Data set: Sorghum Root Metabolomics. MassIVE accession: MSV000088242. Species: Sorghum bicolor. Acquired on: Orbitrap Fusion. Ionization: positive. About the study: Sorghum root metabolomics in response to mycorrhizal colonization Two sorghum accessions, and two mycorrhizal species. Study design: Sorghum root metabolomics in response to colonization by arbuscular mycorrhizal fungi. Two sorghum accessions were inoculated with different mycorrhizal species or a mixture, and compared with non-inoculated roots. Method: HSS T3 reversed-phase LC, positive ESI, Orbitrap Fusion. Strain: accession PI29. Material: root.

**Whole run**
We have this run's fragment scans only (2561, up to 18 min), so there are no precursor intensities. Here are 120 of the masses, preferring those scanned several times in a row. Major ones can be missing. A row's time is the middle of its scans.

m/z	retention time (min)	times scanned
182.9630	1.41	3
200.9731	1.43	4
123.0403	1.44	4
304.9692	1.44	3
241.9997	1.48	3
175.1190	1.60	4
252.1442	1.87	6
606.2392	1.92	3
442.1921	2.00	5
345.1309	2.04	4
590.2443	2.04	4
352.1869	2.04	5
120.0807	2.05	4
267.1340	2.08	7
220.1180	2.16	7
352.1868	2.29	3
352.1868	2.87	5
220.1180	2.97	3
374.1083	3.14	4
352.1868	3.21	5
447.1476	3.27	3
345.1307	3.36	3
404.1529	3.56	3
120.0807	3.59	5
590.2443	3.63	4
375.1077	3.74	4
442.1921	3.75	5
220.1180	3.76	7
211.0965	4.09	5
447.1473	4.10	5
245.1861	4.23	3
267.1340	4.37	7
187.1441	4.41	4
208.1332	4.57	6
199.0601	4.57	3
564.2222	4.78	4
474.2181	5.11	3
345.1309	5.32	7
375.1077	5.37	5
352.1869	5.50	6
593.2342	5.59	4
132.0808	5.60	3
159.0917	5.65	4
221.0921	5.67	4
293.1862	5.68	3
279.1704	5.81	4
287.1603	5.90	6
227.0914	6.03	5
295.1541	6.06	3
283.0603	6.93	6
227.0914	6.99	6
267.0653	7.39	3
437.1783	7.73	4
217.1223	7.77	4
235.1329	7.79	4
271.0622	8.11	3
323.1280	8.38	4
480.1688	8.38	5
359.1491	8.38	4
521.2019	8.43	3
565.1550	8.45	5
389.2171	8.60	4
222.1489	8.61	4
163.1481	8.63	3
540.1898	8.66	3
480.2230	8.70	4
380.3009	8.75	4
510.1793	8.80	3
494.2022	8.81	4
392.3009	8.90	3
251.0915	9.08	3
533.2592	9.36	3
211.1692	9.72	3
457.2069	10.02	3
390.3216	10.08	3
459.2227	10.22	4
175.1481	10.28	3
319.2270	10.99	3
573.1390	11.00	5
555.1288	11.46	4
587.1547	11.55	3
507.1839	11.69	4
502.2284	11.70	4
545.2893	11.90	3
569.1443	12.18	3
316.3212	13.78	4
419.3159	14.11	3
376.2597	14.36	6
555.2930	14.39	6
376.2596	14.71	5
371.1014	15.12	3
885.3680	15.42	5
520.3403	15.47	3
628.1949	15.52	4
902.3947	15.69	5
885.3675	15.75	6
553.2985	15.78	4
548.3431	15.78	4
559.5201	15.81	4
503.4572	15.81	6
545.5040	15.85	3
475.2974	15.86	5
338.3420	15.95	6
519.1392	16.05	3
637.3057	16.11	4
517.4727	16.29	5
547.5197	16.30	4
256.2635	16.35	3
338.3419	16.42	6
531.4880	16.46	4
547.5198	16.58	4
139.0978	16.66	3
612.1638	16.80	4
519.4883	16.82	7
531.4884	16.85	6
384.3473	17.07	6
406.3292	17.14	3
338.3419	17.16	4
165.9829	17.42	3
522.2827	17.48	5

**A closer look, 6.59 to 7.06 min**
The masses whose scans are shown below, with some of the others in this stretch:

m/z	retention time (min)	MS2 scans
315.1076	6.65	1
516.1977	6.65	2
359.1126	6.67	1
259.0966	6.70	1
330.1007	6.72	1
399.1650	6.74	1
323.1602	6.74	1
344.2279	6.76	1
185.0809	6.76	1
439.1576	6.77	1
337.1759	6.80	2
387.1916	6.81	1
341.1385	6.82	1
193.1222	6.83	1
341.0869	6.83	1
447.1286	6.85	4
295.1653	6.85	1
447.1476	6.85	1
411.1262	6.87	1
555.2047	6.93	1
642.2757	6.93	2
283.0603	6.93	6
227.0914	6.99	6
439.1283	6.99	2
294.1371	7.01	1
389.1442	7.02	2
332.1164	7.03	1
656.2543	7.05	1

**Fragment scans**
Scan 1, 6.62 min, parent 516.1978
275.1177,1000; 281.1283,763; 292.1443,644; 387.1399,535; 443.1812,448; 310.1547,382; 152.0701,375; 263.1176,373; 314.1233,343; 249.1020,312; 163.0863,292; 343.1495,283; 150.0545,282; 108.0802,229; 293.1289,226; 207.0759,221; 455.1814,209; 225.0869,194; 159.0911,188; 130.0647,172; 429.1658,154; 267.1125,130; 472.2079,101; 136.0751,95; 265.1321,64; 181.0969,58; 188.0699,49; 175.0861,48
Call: Ion C25H30N3O9+, likely [M+H]+ of C25H29N3O9; structure open. Confidence 0.87.
Ranked candidates for C25H29N3O9 [M+H]+: 21% Cc1ncc(COC2OC(CO)C(O)C(O)C2O)c(C2NC(C(=O)O)Cc3c2[nH]c2ccccc32)c1O (in silico) | 79% not listed
Peak assignments: 108.0802 = C7H10N+ | 130.0647 = C9H8N+ | 136.0751 = C8H10NO+ | 150.0545 = C8H8NO2+ | 152.0701 = C8H10NO2+ | 159.0911 = C10H11N2+ | 163.0863 = C9H11N2O+ | 175.0861 = C10H11N2O+ | 181.0969 = C9H13N2O2+ | 188.0699 = C11H10NO2+ | 207.0759 = C10H11N2O3+ | 225.0869 = C10H13N2O4+ | 249.1020 = C16H13N2O+ | 263.1176 = C17H15N2O+ | 265.1321 = C17H17N2O+ | 267.1125 = C16H15N2O2+ | 275.1177 = C18H15N2O+ | 281.1283 = C17H17N2O2+ | 292.1443 = C18H18N3O+ | 310.1547 = C18H20N3O2+ | 314.1233 = C14H20NO7+ | 343.1495 = C15H23N2O7+

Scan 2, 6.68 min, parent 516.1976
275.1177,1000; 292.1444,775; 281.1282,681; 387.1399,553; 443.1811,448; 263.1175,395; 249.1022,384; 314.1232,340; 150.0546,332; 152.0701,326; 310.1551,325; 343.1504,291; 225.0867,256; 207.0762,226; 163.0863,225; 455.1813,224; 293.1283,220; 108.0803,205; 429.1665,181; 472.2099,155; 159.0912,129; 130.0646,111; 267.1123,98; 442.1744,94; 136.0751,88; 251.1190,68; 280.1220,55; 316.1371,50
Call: Ion C25H30N3O9+, likely [M+H]+ of C25H29N3O9; structure open. Confidence 0.87.
Ranked candidates for C25H29N3O9 [M+H]+: 21% Cc1ncc(COC2OC(CO)C(O)C(O)C2O)c(C2NC(C(=O)O)Cc3c2[nH]c2ccccc32)c1O (in silico) | 79% not listed
Peak assignments: 108.0803 = C7H10N+ | 130.0646 = C9H8N+ | 136.0751 = C8H10NO+ | 150.0546 = C8H8NO2+ | 152.0701 = C8H10NO2+ | 159.0912 = C10H11N2+ | 163.0863 = C9H11N2O+ | 207.0762 = C10H11N2O3+ | 225.0867 = C10H13N2O4+ | 249.1022 = C16H13N2O+ | 263.1175 = C17H15N2O+ | 267.1123 = C16H15N2O2+ | 275.1177 = C18H15N2O+ | 281.1282 = C17H17N2O2+ | 293.1283 = C18H17N2O2+ | 310.1551 = C20H22O3+• | 314.1232 = C14H20NO7+ | 316.1371 = C14H22NO7+ | 443.1811 = C23H27N2O7+ (loss of C2H3NO2)

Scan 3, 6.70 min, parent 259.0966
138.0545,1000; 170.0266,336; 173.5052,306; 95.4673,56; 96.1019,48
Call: Composition C15H15O4+; not identified further. A better scan would help confirm this. Much of the strong signal is not assigned to this ion.

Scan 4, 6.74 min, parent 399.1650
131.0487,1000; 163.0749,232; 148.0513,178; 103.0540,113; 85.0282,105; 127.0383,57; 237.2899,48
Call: [M+H-H2O]+ of C19H28O10; a weak lead is COc1cc(C=CCO)ccc1OC(CO)COC1OC(CO)C(O)C(O)C1O or something close to it. Confidence 0.50.
Ranked candidates for C19H28O10 [M+H-H2O]+: 14% COc1cc(C=CCO)ccc1OC(CO)COC1OC(CO)C(O)C(O)C1O | 4% COc1cc(C=CCOC(CO)COC2OC(CO)C(O)C(O)C2O)ccc1O | 82% not listed
Peak assignments: 85.0282 = C4H5O2+ | 103.0540 = C8H7+ | 127.0383 = C6H7O3+ | 131.0487 = C9H7O+ | 148.0513 = C9H8O2+• | 163.0749 = C10H11O2+

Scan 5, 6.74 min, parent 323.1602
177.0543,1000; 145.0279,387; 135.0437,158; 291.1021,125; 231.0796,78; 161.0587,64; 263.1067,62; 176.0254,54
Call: Ion C16H23N2O5+, likely [M+H]+ of C16H22N2O5; structure open. Confidence 0.83.
Peak assignments: 135.0437 = C8H7O2+ | 145.0279 = C9H5O2+ | 161.0587 = C10H9O2+ | 177.0543 = C10H9O3+

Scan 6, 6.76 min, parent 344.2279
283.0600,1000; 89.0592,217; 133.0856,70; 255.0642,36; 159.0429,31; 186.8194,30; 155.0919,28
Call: Composition C14H34NO8+; not identified further. Much of the strong signal is not assigned to this ion.

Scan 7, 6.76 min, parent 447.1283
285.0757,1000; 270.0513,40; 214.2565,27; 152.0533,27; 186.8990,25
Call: [M+H]+ of C22H22O10; a weak lead is Genkwanin 5-O-beta-glucoside, COc1cc(OC2OC(CO)C(O)C(O)C2O)c2c(=O)cc(-c3ccc(O)cc3)oc2c1 or something close to it. Confidence 0.52.
Peak assignments: 285.0757 = C16H13O5+

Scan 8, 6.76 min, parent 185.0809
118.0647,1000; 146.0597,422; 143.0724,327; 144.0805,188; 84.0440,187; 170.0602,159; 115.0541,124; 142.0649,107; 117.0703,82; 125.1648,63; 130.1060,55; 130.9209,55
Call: By mass alone: 142.0649 C10H8N+, 118.0647 C8H8N+. No confident formula. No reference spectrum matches.

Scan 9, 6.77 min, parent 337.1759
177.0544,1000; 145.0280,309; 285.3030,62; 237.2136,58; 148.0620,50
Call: Ion C17H25N2O5+, likely [M+H]+ of C17H24N2O5; structure open. Confidence 0.74.
Peak assignments: 145.0280 = C9H5O2+ | 177.0544 = C10H9O3+

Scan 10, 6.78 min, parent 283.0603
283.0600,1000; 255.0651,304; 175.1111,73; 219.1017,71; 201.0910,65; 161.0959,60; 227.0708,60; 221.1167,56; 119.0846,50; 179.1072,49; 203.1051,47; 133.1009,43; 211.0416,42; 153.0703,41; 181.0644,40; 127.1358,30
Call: Tentative composition C16H11O5+.

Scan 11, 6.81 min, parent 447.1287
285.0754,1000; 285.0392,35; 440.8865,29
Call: Ion C22H23O10+, likely [M+H]+ of C22H22O10; structure open. Confidence 0.78.
Peak assignments: 285.0754 = C16H13O5+

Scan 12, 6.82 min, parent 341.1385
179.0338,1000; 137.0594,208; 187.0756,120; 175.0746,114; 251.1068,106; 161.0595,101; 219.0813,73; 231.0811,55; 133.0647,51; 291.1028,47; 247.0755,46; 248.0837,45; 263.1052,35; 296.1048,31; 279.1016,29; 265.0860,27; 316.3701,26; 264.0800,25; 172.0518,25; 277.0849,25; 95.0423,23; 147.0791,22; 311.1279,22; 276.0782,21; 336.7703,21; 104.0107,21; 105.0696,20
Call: Ion C20H21O5+, likely [M+H]+ of C20H20O5; structure open. Confidence 0.72.
Peak assignments: 133.0647 = C9H9O+ | 137.0594 = C8H9O2+ | 161.0595 = C10H9O2+ | 175.0746 = C11H11O2+ | 179.0338 = C9H7O4+ | 187.0756 = C12H11O2+ | 247.0755 = C17H11O2+ | 251.1068 = C17H15O2+ (loss of C3H6O3)

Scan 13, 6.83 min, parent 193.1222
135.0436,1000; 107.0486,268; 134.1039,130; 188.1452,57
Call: Ion C12H17O2+, likely [M+H]+ of C12H16O2; structure open. Confidence 0.87.
Ranked candidates for C12H16O2 [M+H]+: 14% Benzyl isovalerate, CC(C)CC(=O)OCc1ccccc1 | 86% not listed
Peak assignments: 107.0486 = C7H7O+ (loss of C5H10O) | 135.0436 = C8H7O2+ (loss of C4H10)

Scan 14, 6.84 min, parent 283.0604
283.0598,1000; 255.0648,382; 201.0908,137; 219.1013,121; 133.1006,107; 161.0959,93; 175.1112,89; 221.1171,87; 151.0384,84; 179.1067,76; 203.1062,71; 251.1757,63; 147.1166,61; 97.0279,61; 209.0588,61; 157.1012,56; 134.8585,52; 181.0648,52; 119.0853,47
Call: Tentative composition C16H11O5+.

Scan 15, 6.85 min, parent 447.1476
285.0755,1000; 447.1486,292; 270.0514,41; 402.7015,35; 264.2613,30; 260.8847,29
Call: Candidate ion formulas, none certain: C23H27O7S+ 0.09. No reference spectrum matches.

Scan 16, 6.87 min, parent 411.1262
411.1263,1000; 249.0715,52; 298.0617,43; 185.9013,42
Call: Ion C17H24NaO10+, likely [M+Na]+ of C17H24O10; structure open.

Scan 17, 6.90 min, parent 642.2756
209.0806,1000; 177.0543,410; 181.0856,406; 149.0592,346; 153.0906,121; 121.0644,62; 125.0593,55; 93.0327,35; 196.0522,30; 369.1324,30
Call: Ion C30H44NO14+, likely [M+NH4]+ of C30H40O14; structure open. Confidence 0.90.
Peak assignments: 121.0644 = C8H9O+ | 125.0593 = C7H9O2+ | 149.0592 = C9H9O2+ | 153.0906 = C9H13O2+ | 177.0543 = C10H9O3+ | 181.0856 = C10H13O3+ | 209.0806 = C11H13O4+

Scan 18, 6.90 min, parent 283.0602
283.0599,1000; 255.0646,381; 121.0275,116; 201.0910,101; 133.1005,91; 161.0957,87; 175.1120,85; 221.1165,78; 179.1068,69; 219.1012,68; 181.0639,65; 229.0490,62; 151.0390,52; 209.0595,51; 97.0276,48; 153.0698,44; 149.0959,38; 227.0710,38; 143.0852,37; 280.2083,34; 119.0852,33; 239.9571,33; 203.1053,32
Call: Tentative composition C16H11O5+. Confidence 0.83.
Ranked candidates for C16H10O5 [M+H]+: 41% 5,7-dihydroxy-2-(4-hydroxyphenyl)naphthalene-1,4-dione, O=C1C(c2ccc(O)cc2)=CC(=O)c2c(O)cc(O)cc21 | 5% 6-hydroxy-2-(4-hydroxyphenyl)-4-oxochromene-8-carbaldehyde, O=Cc1cc(O)cc2c(=O)cc(-c3ccc(O)cc3)oc12 | 54% not listed
Peak assignments: 97.0276 = C5H5O2+ | 121.0275 = C7H5O2+ | 151.0390 = C8H7O3+ | 153.0698 = C12H9+ | 181.0639 = C13H9O+ | 209.0595 = C14H9O2+ (loss of C2H2O3) | 229.0490 = C13H9O4+ (loss of C3H2O) | 255.0646 = C15H11O4+ (loss of CO) | 283.0599 = C16H11O5+ (precursor)

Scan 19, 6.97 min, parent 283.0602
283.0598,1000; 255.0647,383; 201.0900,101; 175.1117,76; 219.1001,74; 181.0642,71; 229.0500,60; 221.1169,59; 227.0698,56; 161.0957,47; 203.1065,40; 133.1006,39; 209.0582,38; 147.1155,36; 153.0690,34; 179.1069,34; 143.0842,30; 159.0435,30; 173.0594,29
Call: Tentative composition C16H11O5+. Confidence 0.83.
Ranked candidates for C16H10O5 [M+H]+: 41% 5,7-dihydroxy-2-(4-hydroxyphenyl)naphthalene-1,4-dione, O=C1C(c2ccc(O)cc2)=CC(=O)c2c(O)cc(O)cc21 | 5% 6-hydroxy-2-(4-hydroxyphenyl)-4-oxochromene-8-carbaldehyde, O=Cc1cc(O)cc2c(=O)cc(-c3ccc(O)cc3)oc12 | 54% not listed
Peak assignments: 153.0690 = C12H9+ | 159.0435 = C10H7O2+ | 181.0642 = C13H9O+ | 209.0582 = C14H9O2+ (loss of C2H2O3) | 227.0698 = C14H11O3+ (loss of C2O2) | 255.0647 = C15H11O4+ (loss of CO) | 283.0598 = C16H11O5+ (precursor)

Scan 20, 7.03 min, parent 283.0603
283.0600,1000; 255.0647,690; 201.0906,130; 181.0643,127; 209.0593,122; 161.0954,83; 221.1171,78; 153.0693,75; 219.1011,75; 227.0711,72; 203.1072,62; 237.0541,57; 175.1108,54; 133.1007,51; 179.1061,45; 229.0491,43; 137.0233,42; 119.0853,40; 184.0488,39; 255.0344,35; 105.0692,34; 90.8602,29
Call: Ion C16H11O5+, likely [M+H]+ of C16H10O5; structure open. Confidence 0.73.
Peak assignments: 137.0233 = C7H5O3+ | 153.0693 = C12H9+ | 181.0643 = C13H9O+ | 209.0593 = C14H9O2+ (loss of C2H2O3) | 229.0491 = C13H9O4+ (loss of C3H2O) | 237.0541 = C15H9O3+ (loss of CH2O2) | 255.0647 = C15H11O4+ (loss of CO) | 283.0600 = C16H11O5+ (precursor)

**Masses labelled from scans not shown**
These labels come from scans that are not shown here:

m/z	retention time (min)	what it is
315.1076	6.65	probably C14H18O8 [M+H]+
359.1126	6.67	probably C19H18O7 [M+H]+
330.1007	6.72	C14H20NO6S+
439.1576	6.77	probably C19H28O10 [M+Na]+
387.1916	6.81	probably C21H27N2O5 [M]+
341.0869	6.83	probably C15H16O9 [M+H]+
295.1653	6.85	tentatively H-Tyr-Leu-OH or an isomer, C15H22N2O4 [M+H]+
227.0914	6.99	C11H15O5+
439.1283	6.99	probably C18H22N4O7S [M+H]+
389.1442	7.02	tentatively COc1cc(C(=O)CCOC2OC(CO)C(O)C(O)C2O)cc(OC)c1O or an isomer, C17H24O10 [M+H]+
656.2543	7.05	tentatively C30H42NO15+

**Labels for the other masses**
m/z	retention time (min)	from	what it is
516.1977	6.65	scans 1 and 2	probably C25H29N3O9 [M+H]+
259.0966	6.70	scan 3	probably C15H15O4+ (the spectrum may be mixed)
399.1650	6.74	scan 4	tentatively COc1cc(C=CCO)ccc1OC(CO)COC1OC(CO)C(O)C(O)C1O or an isomer, C19H28O10 [M+H-H2O]+
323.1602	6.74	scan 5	probably C16H22N2O5 [M+H]+
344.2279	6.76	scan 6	probably C14H34NO8+ (the spectrum may be mixed)
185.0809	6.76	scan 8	unknown
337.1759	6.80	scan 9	probably C17H24N2O5 [M+H]+
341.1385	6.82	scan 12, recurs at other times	probably C20H20O5 [M+H]+ (perhaps background, or a peak's tail)
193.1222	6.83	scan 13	probably C12H16O2 [M+H]+
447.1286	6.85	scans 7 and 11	tentatively Genkwanin 5-O-beta-glucoside or an isomer, C22H22O10 [M+H]+
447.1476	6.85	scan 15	unknown
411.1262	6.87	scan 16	probably C17H24O10 [M+Na]+
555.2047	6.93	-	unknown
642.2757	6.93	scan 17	probably C30H40O14 [M+NH4]+
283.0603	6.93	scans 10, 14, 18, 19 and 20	probably C16H10O5 [M+H]+
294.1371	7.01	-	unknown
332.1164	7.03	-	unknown